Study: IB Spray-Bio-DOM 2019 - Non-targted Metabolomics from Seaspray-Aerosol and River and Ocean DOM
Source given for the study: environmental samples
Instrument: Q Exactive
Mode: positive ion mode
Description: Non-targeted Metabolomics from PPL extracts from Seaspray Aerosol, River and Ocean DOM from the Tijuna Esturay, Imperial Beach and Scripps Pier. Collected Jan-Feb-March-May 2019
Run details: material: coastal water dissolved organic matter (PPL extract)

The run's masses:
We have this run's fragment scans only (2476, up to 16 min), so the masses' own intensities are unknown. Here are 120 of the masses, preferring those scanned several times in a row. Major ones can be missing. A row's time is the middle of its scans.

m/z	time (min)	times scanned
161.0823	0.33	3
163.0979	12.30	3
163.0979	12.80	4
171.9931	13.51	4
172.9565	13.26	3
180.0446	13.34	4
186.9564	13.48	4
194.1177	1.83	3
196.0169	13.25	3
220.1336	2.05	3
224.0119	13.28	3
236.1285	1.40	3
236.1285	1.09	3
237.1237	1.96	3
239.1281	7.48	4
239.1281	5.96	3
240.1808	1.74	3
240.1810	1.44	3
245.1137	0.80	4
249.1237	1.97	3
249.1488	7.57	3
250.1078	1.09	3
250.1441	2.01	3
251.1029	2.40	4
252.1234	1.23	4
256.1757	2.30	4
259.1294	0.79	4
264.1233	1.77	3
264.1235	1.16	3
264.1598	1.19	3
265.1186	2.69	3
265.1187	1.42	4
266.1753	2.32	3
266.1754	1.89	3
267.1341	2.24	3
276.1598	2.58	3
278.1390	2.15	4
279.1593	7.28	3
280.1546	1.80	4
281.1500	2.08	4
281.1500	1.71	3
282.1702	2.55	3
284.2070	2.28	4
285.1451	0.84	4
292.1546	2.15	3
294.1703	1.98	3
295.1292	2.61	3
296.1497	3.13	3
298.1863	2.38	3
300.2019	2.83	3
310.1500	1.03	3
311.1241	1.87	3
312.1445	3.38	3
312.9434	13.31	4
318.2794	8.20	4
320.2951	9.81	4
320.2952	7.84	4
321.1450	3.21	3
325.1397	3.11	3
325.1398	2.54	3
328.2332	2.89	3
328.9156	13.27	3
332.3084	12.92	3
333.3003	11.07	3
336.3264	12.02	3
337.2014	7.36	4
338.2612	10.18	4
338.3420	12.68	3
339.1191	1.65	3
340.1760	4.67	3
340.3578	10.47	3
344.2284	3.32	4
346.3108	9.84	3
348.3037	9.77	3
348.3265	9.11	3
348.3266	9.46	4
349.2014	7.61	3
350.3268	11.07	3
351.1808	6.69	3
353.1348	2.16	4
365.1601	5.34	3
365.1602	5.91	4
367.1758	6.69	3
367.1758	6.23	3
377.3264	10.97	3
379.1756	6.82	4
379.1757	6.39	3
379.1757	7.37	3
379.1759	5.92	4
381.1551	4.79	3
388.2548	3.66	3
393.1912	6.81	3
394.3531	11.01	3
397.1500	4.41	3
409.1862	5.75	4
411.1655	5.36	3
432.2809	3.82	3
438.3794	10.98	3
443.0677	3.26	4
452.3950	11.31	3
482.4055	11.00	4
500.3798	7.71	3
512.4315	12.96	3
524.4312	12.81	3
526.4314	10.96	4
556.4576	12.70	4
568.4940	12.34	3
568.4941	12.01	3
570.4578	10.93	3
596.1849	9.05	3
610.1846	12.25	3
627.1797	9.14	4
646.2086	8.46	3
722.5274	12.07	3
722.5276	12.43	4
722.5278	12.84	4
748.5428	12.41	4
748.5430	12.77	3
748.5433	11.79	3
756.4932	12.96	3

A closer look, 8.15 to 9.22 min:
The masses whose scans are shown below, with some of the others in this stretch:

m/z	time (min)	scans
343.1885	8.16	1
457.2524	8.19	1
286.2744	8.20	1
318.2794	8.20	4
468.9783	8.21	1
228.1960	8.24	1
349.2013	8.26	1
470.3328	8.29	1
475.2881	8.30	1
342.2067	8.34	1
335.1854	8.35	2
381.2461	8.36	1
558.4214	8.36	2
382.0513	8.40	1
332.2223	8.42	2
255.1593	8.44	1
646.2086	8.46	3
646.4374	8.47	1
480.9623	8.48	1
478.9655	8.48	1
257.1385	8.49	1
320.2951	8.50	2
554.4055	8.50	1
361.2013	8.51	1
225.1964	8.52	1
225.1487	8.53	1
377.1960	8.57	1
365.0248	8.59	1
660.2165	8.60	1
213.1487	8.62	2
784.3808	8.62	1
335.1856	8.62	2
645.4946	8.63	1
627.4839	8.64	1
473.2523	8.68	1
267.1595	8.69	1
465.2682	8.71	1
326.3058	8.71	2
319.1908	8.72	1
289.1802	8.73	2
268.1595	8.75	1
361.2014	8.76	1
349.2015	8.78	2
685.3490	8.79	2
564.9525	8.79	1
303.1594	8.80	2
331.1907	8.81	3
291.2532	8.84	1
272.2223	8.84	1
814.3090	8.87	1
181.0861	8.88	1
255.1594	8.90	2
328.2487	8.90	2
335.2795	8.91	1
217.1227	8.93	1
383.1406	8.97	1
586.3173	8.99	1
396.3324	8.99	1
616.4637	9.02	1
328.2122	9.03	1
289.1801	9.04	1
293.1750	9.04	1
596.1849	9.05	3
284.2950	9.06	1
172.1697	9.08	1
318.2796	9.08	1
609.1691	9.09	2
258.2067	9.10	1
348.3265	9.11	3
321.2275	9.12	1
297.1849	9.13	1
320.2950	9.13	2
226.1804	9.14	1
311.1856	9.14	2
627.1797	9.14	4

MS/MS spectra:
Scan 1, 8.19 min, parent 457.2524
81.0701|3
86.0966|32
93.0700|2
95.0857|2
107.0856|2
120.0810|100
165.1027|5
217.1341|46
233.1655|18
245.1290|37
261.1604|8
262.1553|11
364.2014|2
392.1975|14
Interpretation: Formula candidates: C26H37N2O3S+, score 0.54. The first would be C26H36N2O3S as [M+H]+. Assuming C26H37N2O3S+: fragment formulas: 261.1604 C15H21N2O2+, 245.1290 C14H17N2O2+, 233.1655 C14H21N2O+, 217.1341 C13H17N2O+, 165.1027 C9H13N2O+, 120.0810 C8H10N+, 86.0966 C5H12N+. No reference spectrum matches.

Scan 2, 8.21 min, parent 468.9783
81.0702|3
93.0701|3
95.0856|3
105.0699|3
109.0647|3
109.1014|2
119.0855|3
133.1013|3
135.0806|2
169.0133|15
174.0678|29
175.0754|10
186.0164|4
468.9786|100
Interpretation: Small ions: 135.0806 C9H11O+, 133.1013 C10H13+, 119.0855 C9H11+, 109.1014 C8H13+, 109.0647 C7H9O+, 105.0699 C8H9+, 95.0856 C7H11+, 93.0701 C7H9+, 81.0702 C6H9+. No formula scored well. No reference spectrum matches.

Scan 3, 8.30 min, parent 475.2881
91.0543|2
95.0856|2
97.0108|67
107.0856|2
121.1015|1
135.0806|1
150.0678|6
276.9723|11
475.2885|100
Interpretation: Composition C22H44NaO9+; not identified further. Another ion of the same compound would help confirm this.

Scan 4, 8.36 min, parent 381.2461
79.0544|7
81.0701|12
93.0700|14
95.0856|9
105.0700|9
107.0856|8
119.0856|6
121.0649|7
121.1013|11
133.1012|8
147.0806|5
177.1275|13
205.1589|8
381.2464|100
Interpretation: Formula candidates: C22H37O3S+, score 0.58. Assuming C22H37O3S+: fragment formulas: 205.1589 C14H21O+, 177.1275 C12H17O+, 147.0806 C10H11O+, 133.1012 C10H13+, 121.1013 C9H13+, 121.0649 C8H9O+, 119.0856 C9H11+, 107.0856 C8H11+, 105.0700 C8H9+, 95.0856 C7H11+, 93.0700 C7H9+, 81.0701 C6H9+, 79.0544 C6H7+. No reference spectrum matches.

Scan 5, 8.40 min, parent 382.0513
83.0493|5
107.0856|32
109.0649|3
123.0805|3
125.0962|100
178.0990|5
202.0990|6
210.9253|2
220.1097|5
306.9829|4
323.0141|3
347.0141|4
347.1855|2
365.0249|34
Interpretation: Mass differences fit NH3 to 365.0249. Small ions: 125.0962 C8H13O+, 107.0856 C8H11+, 83.0493 C5H7O+. Formula candidates: C17H17ClNO5S+, score 0.08. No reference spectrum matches.

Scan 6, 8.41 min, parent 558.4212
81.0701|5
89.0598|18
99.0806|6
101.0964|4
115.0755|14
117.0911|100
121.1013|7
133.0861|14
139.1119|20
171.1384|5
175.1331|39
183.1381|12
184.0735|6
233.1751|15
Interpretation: C27H60NO10+; most likely C27H56O10 as [M+NH4]+. No structure assigned. (p = 0.89). Likely class: Organooxygen compounds.
Peak assignments: m/z 81.0701 C6H9+; m/z 89.0598 C4H9O2+; m/z 99.0806 C6H11O+; m/z 101.0964 C6H13O+; m/z 115.0755 C6H11O2+; m/z 117.0911 C6H13O2+; m/z 121.1013 C9H13+; m/z 133.0861 C6H13O3+; m/z 139.1119 C9H15O+; m/z 171.1384 C10H19O2+; m/z 175.1331 C9H19O3+; m/z 183.1381 C11H19O2+; m/z 233.1751 C12H25O4+

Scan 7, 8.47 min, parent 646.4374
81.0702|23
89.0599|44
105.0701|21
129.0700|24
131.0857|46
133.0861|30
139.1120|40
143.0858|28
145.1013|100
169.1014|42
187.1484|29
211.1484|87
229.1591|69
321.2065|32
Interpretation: C30H64NO13+; most likely C30H60O13 as [M+NH4]+. No structure assigned. (p = 0.91). Likely class: Fatty Acyls. A better scan would help confirm this.
Peak assignments: m/z 81.0702 C6H9+; m/z 89.0599 C4H9O2+; m/z 105.0701 C8H9+; m/z 129.0700 C10H9+; m/z 131.0857 C10H11+; m/z 133.0861 C6H13O3+; m/z 139.1120 C9H15O+; m/z 143.0858 C11H11+; m/z 145.1013 C11H13+; m/z 169.1014 C13H13+; m/z 187.1484 C14H19+; m/z 211.1484 C16H19+; m/z 229.1591 C16H21O+; m/z 321.2065 C19H29O4+

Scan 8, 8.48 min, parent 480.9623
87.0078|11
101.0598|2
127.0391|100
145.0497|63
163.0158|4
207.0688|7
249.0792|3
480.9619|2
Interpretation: Small ions: 145.0497 C6H9O4+, 127.0391 C6H7O3+, 87.0078 C3H3O3+. No formula scored well. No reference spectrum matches.

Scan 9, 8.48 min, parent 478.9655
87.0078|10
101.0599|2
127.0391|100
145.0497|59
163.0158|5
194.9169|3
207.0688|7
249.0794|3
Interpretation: Small ions: 145.0497 C6H9O4+, 127.0391 C6H7O3+, 87.0078 C3H3O3+. No formula scored well. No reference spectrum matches.

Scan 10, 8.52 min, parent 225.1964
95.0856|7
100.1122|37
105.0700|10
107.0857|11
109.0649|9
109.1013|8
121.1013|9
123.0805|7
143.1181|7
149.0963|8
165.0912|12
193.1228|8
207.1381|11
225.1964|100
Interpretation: Tentatively Dicyclohexylurea, O=C(NC1CCCCC1)NC1CCCCC1 (C13H24N2O, [M+H]+). (p = 0.68).
Structure candidates for C13H24N2O [M+H]+, most likely first: Dicyclohexylurea, O=C(NC1CCCCC1)NC1CCCCC1, p=0.68; other, p=0.32
Peak assignments: m/z 95.0856 C7H11+; m/z 100.1122 C6H14N+; m/z 105.0700 C8H9+; m/z 107.0857 C8H11+; m/z 109.0649 C7H9O+; m/z 109.1013 C8H13+; m/z 121.1013 C9H13+; m/z 123.0805 C8H11O+; m/z 143.1181 C7H15N2O+ (C6H10 lost); m/z 225.1964 precursor

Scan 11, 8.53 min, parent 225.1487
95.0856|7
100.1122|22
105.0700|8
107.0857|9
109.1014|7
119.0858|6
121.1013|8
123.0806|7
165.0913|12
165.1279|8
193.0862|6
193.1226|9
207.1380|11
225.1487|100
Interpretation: C13H21O3+; most likely C13H20O3 as [M+H]+. No structure assigned. A better scan would help confirm this. (p = 0.79).
Structure candidates for C13H20O3 [M+H]+, most likely first: Methyl jasmonate, CCC=CCC1C(=O)CCC1CC(=O)OC, p=0.11; CC(=O)C=CC12CC(O)CC(C)(C)C1(C)O2, p=0.03; other, p=0.86
Peak assignments: m/z 95.0856 C7H11+; m/z 105.0700 C8H9+; m/z 107.0857 C8H11+; m/z 109.1014 C8H13+; m/z 119.0858 C9H11+; m/z 121.1013 C9H13+; m/z 123.0806 C8H11O+; m/z 165.0913 C10H13O2+ (C3H8O lost); m/z 165.1279 C11H17O+ (C2H4O2 lost); m/z 193.1226 C12H17O2+ (CH4O lost); m/z 207.1380 C13H19O2+ (H2O lost); m/z 225.1487 precursor

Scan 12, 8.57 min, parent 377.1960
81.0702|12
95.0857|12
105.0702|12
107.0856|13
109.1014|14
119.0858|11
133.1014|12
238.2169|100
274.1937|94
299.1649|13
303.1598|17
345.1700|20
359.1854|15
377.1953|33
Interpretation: C21H29O6+; most likely C21H28O6 as [M+H]+. No structure assigned. (p = 0.83).
Peak assignments: m/z 81.0702 C6H9+; m/z 95.0857 C7H11+; m/z 105.0702 C8H9+; m/z 107.0856 C8H11+; m/z 109.1014 C8H13+; m/z 119.0858 C9H11+; m/z 133.1014 C10H13+; m/z 274.1937 C18H26O2+•; m/z 299.1649 C19H23O3+ (C2H6O3 lost); m/z 303.1598 C18H23O4+ (C3H6O2 lost); m/z 345.1700 C20H25O5+ (CH4O lost); m/z 359.1854 C21H27O5+ (H2O lost); m/z 377.1953 precursor

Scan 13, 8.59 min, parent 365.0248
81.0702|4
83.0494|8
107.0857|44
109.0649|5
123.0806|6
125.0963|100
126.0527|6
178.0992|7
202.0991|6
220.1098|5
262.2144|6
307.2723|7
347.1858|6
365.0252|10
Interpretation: Small ions: 125.0963 C8H13O+, 123.0806 C8H11O+, 109.0649 C7H9O+, 107.0857 C8H11+, 83.0494 C5H7O+. Formula candidates: C14H14BrN4O3+, score 0.09. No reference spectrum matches.

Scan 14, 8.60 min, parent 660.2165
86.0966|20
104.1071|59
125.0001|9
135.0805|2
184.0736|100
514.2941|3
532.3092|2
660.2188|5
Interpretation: Small ions: 104.1071 C5H14NO+, 86.0966 C5H12N+. Often a marker: 104.1071 (choline); isomers are possible. Formula candidates: C32H35N3NaO11+, score 0.30. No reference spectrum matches.

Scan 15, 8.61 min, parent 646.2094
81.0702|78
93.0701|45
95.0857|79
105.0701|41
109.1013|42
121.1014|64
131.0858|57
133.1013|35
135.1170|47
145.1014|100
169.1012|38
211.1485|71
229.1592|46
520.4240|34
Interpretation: Small ions: 169.1012 C13H13+, 145.1014 C11H13+, 135.1170 C10H15+, 133.1013 C10H13+, 131.0858 C10H11+, 121.1014 C9H13+, 109.1013 C8H13+, 105.0701 C8H9+, 95.0857 C7H11+, 93.0701 C7H9+, 81.0702 C6H9+. Formula candidates: C26H36N3O16+, score 0.25. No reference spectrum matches.

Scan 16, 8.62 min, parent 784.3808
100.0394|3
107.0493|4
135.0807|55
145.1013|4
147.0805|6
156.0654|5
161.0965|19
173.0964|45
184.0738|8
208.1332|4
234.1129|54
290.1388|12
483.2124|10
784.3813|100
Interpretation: Small ions: 156.0654 C7H10NO3+, 145.1013 C11H13+, 135.0807 C9H11O+, 107.0493 C7H7O+, 100.0394 C4H6NO2+. No formula scored well. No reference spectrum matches.

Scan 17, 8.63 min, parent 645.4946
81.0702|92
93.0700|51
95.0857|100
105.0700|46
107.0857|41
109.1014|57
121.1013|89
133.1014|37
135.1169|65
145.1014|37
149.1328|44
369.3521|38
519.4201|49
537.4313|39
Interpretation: Ion formula probably C36H69O9+. Another ion of the same compound would help confirm this. (p = 0.75).
Peak assignments: m/z 81.0702 C6H9+; m/z 93.0700 C7H9+; m/z 95.0857 C7H11+; m/z 105.0700 C8H9+; m/z 107.0857 C8H11+; m/z 109.1014 C8H13+; m/z 121.1013 C9H13+; m/z 133.1014 C10H13+; m/z 135.1169 C10H15+; m/z 145.1014 C11H13+; m/z 149.1328 C11H17+

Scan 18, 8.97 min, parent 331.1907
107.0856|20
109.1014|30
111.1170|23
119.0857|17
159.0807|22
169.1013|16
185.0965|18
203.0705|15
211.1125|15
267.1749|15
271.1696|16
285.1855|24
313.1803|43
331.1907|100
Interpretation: Composition C20H27O4+; not identified further. (p = 1.00).
Peak assignments: m/z 107.0856 C8H11+; m/z 109.1014 C8H13+; m/z 111.1170 C8H15+; m/z 119.0857 C9H11+; m/z 159.0807 C11H11O+; m/z 169.1013 C13H13+; m/z 185.0965 C13H13O+; m/z 203.0705 C12H11O3+; m/z 211.1125 C15H15O+; m/z 267.1749 C19H23O+ (CH2O2 + H2O lost); m/z 271.1696 C18H23O2+ (C2H4O2 lost); m/z 285.1855 C19H25O2+ (CH2O2 lost); m/z 313.1803 C20H25O3+ (H2O lost); m/z 331.1907 precursor

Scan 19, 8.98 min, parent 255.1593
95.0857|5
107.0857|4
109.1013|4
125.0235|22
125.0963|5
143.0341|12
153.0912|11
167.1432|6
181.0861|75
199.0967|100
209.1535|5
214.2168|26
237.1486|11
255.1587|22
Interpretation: Composition C14H23O4+; not identified further. (p = 1.00).
Peak assignments: m/z 95.0857 C7H11+; m/z 107.0857 C8H11+; m/z 109.1013 C8H13+; m/z 125.0235 C6H5O3+; m/z 125.0963 C8H13O+; m/z 143.0341 C6H7O4+; m/z 153.0912 C9H13O2+; m/z 167.1432 C11H19O+ (C3H4O3 lost); m/z 181.0861 C10H13O3+ (C4H10O lost); m/z 199.0967 C10H15O4+ (C4H8 lost); m/z 209.1535 C13H21O2+ (CH2O2 lost); m/z 237.1486 C14H21O3+ (H2O lost); m/z 255.1587 precursor

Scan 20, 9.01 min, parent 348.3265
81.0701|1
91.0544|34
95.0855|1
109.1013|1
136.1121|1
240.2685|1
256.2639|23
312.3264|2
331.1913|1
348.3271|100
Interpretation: Composition C23H42NO+; not identified further. (p = 1.00). Likely class: Benzene and substituted derivatives.
Peak assignments: m/z 91.0544 C7H7+; m/z 256.2639 C16H34NO+ (C7H8 lost); m/z 348.3271 precursor

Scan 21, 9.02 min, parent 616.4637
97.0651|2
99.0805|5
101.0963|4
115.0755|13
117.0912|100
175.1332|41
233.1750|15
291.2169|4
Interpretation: [M+NH4]+ of C30H62O11: PPG (10), CC(O)COC(C)COC(C)COC(C)COC(C)COC(C)COC(C)COC(C)COC(C)COC(C)CO, or an isomer much like it. (p = 0.95). Likely class: Organooxygen compounds.
Structure candidates for C30H62O11 [M+NH4]+, most likely first: PPG (10), CC(O)COC(C)COC(C)COC(C)COC(C)COC(C)COC(C)COC(C)COC(C)COC(C)CO, p=0.48; CC(O)COC(C)COC(C)COC(C)COC(C)COCC(C)OCC(C)OCC(C)OCC(C)OCC(C)O, p=0.10; other, p=0.42
Peak assignments: m/z 99.0805 C6H11O+; m/z 101.0963 C6H13O+; m/z 115.0755 C6H11O2+; m/z 117.0912 C6H13O2+; m/z 175.1332 C9H19O3+; m/z 233.1750 C12H25O4+

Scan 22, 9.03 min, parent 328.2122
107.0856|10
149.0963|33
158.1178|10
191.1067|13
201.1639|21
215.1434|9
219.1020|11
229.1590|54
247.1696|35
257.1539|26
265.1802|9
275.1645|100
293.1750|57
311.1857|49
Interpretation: Composition C17H30NO5+; not identified further. (p = 1.00).
Peak assignments: m/z 107.0856 C8H11+; m/z 149.0963 C10H13O+; m/z 158.1178 C8H16NO2+; m/z 201.1639 C15H21+; m/z 215.1434 C15H19O+; m/z 229.1590 C16H21O+; m/z 247.1696 C16H23O2+; m/z 257.1539 C17H21O2+; m/z 265.1802 C16H25O3+ (CH5NO2 lost); m/z 275.1645 C17H23O3+ (2 H2O + NH3 lost); m/z 293.1750 C17H25O4+ (H2O + NH3 lost); m/z 311.1857 C17H27O5+ (NH3 lost)

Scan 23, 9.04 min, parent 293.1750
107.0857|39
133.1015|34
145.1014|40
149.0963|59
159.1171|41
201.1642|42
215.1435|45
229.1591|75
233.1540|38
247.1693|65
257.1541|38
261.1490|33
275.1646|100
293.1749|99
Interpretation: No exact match. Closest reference: parthenolide, C=C1C(=O)OC2C1CCC(C)=CCCC1(C)OC21 ([M+H]+ 249.1485), shifted by +44.0262 (+C2H4O). Formula C17H24O4, [M+H]+. Treat the relationship as a lead only.
Peak assignments: m/z 107.0857 C8H11+; m/z 133.1015 C10H13+; m/z 145.1014 C11H13+; m/z 149.0963 C10H13O+; m/z 159.1171 C12H15+; m/z 215.1435 C15H19O+ (C2H6O3 lost); m/z 229.1591 C16H21O+ (CH2O2 + H2O lost); m/z 233.1540 C15H21O2+ (C2H4O2 lost); m/z 247.1693 C16H23O2+ (CH2O2 lost); m/z 257.1541 C17H21O2+ (2 H2O lost); m/z 275.1646 C17H23O3+ (H2O lost); m/z 293.1749 precursor

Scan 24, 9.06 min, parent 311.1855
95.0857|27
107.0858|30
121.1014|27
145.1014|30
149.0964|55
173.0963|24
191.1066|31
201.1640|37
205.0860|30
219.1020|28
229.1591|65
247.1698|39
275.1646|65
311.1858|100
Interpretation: Composition C17H27O5+; not identified further. (p = 1.00).
Peak assignments: m/z 95.0857 C7H11+; m/z 107.0858 C8H11+; m/z 121.1014 C9H13+; m/z 145.1014 C11H13+; m/z 149.0964 C10H13O+; m/z 191.1066 C12H15O2+; m/z 201.1640 C15H21+; m/z 229.1591 C16H21O+; m/z 247.1698 C16H23O2+ (CH2O2 + H2O lost); m/z 275.1646 C17H23O3+ (2 H2O lost); m/z 311.1858 precursor

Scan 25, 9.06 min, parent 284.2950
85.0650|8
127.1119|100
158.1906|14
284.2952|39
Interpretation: Composition C18H38NO+; not identified further. (p = 0.99).
Peak assignments: m/z 85.0650 C5H9O+; m/z 127.1119 C8H15O+; m/z 158.1906 C10H24N+; m/z 284.2952 precursor

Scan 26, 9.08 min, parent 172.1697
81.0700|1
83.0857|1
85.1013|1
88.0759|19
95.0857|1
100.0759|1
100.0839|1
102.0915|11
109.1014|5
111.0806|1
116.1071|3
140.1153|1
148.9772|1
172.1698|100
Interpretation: C10H22NO+; most likely C10H21NO as [M+H]+. No structure assigned. (p = 0.99).
Structure candidates for C10H21NO [M+H]+, most likely first: Decanamide, CCCCCCCCCC(N)=O, p=0.20; other, p=0.80
Peak assignments: m/z 81.0700 C6H9+; m/z 83.0857 C6H11+ (C4H11NO lost); m/z 85.1013 C6H13+ (C4H9NO lost); m/z 88.0759 C4H10NO+ (C6H12 lost); m/z 100.0759 C5H10NO+ (C5H12 lost); m/z 102.0915 C5H12NO+ (C5H10 lost); m/z 109.1014 C8H13+; m/z 116.1071 C6H14NO+ (C4H8 lost); m/z 172.1698 precursor

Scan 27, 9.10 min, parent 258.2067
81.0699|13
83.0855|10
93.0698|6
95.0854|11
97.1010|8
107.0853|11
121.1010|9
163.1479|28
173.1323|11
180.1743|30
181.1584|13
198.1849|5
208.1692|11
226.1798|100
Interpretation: Composition C14H28NO3+; not identified further. (p = 1.00). Likely class: Fatty Acyls.
Peak assignments: m/z 81.0699 C6H9+; m/z 83.0855 C6H11+; m/z 93.0698 C7H9+; m/z 95.0854 C7H11+; m/z 97.1010 C7H13+; m/z 107.0853 C8H11+; m/z 121.1010 C9H13+; m/z 163.1479 C12H19+; m/z 173.1323 C13H17+; m/z 180.1743 C12H22N+ (C2H6O3 lost); m/z 181.1584 C12H21O+ (C2H7NO2 lost); m/z 198.1849 C12H24NO+ (C2H4O2 lost); m/z 208.1692 C13H22NO+; m/z 226.1798 C13H24NO2+ (CH4O lost)

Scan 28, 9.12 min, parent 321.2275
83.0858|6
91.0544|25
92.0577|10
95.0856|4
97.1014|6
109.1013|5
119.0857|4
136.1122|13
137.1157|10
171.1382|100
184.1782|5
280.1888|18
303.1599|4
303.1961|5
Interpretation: C16H33O6+; most likely C16H32O6 as [M+H]+. No structure assigned. (p = 0.98). Likely class: Fatty Acyls.
Structure candidates for C16H32O6 [M+H]+, most likely first: 2-[2-[2-(2-hydroxyethoxy)ethoxy]ethoxy]ethyl octanoate, CCCCCCCC(=O)OCCOCCOCCOCCO, p=0.16; other, p=0.84
Peak assignments: m/z 83.0858 C6H11+; m/z 91.0544 C7H7+; m/z 95.0856 C7H11+; m/z 97.1014 C7H13+; m/z 109.1013 C8H13+; m/z 119.0857 C9H11+; m/z 171.1382 C10H19O2+

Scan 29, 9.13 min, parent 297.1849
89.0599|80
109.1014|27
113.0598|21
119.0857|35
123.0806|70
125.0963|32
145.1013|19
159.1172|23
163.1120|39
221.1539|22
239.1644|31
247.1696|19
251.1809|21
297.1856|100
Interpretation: Composition C20H25O2+; not identified further. (p = 0.99).
Peak assignments: m/z 109.1014 C8H13+; m/z 113.0598 C6H9O2+; m/z 119.0857 C9H11+; m/z 123.0806 C8H11O+; m/z 125.0963 C8H13O+; m/z 145.1013 C11H13+; m/z 159.1172 C12H15+; m/z 163.1120 C11H15O+; m/z 221.1539 C14H21O2+ (C6H4 lost); m/z 247.1696 C16H23O2+ (C4H2 lost); m/z 297.1856 precursor

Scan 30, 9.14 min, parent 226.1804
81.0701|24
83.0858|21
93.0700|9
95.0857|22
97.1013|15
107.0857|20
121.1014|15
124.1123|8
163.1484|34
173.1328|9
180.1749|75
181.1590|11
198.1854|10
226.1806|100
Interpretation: Level 3: related to the [M+H-H2O]+ ion of Brassylic acid, O=C(O)CCCCCCCCCCCC(=O)O, with +HN -O (-0.9840 Da). Ion formula C13H24NO2+. Most simply O replaced by NH (such as acid to amide), position undetermined. The formula is firmer than the structure.
Peak assignments: m/z 81.0701 C6H9+; m/z 83.0858 C6H11+; m/z 93.0700 C7H9+; m/z 95.0857 C7H11+; m/z 97.1013 C7H13+; m/z 107.0857 C8H11+; m/z 121.1014 C9H13+; m/z 124.1123 C8H14N+; m/z 163.1484 C12H19+ (CH5NO2 lost); m/z 173.1328 C13H17+ (2 H2O + NH3 lost); m/z 180.1749 C12H22N+ (CH2O2 lost); m/z 181.1590 C12H21O+ (CH3NO lost); m/z 226.1806 precursor

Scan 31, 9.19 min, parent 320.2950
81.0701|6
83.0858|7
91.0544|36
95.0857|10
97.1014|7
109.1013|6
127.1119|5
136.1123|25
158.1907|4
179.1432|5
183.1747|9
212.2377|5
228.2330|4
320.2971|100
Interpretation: Composition C21H38NO+; not identified further. (p = 1.00). Likely class: Benzene and substituted derivatives.
Peak assignments: m/z 81.0701 C6H9+; m/z 83.0858 C6H11+; m/z 91.0544 C7H7+; m/z 95.0857 C7H11+; m/z 97.1014 C7H13+; m/z 109.1013 C8H13+; m/z 127.1119 C8H15O+; m/z 136.1123 C9H14N+; m/z 158.1907 C10H24N+; m/z 179.1432 C12H19O+; m/z 183.1747 C12H23O+; m/z 212.2377 C14H30N+; m/z 228.2330 C14H30NO+ (C7H8 lost); m/z 320.2971 precursor

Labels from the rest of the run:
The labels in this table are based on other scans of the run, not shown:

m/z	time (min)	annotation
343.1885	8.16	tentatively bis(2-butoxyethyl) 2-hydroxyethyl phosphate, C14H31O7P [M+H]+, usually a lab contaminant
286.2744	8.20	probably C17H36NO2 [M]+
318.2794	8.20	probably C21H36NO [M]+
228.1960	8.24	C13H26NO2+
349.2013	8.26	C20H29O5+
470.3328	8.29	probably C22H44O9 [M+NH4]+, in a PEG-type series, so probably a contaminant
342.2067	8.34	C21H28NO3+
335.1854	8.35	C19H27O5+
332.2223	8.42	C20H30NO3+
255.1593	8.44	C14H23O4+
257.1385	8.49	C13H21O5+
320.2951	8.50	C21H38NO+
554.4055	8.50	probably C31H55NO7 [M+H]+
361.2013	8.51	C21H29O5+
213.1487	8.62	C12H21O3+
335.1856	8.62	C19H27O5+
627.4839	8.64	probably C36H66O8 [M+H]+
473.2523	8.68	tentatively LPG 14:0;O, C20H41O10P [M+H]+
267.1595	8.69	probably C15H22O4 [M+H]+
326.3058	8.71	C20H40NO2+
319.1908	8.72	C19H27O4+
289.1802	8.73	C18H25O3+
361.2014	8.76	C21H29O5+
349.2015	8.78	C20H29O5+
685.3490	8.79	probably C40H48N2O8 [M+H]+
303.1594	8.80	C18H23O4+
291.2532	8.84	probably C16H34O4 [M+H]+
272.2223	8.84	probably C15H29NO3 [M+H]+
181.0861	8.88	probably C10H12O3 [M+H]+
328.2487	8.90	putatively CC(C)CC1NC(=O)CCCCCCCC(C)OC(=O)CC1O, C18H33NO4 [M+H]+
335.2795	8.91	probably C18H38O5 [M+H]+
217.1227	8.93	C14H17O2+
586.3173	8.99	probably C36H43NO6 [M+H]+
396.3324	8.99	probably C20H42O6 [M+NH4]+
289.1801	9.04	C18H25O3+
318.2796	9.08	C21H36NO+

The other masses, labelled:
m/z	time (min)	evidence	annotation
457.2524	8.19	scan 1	unassigned
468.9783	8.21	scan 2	unassigned
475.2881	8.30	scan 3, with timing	probably [M+Na]+ of the molecule that gives 470.3328 (C22H44O9), in a PEG-type series, so probably a contaminant
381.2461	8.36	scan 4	unassigned
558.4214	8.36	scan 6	probably C27H56O10 [M+NH4]+
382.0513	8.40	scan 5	unassigned
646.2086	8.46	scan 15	unassigned
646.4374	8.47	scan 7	probably C30H60O13 [M+NH4]+, in a PEG-type series, so probably a contaminant
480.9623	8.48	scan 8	unassigned
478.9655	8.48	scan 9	unassigned
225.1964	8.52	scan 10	tentatively Dicyclohexylurea, C13H24N2O [M+H]+, usually a lab contaminant
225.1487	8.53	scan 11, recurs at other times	probably C13H20O3 [M+H]+ (perhaps background, or a peak's tail)
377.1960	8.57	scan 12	probably C21H28O6 [M+H]+
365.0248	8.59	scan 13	unassigned
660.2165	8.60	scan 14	unassigned
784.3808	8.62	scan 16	unassigned
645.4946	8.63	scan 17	tentatively C36H69O9+
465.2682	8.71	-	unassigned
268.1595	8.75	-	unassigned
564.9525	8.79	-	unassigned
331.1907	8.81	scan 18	C20H27O4+
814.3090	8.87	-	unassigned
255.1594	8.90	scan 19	C14H23O4+
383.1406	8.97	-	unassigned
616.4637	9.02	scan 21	PPG (10) or an isomer, C30H62O11 [M+NH4]+, usually a lab contaminant
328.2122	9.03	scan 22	C17H30NO5+
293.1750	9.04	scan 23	probably C17H24O4 [M+H]+
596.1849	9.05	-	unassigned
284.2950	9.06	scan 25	C18H38NO+
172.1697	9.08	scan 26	probably C10H21NO [M+H]+
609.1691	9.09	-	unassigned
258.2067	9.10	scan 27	C14H28NO3+
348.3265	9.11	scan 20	C23H42NO+
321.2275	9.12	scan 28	probably C16H32O6 [M+H]+
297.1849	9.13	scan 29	C20H25O2+
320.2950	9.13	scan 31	C21H38NO+
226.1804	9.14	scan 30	C13H24NO2+
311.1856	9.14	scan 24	C17H27O5+
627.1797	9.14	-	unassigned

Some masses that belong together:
- At 8.29 min, 2 masses probably come from one molecule, C22H44O9, in a PEG-type series, so probably a contaminant: 470.3328 [M+NH4]+ and 475.2881 [M+Na]+.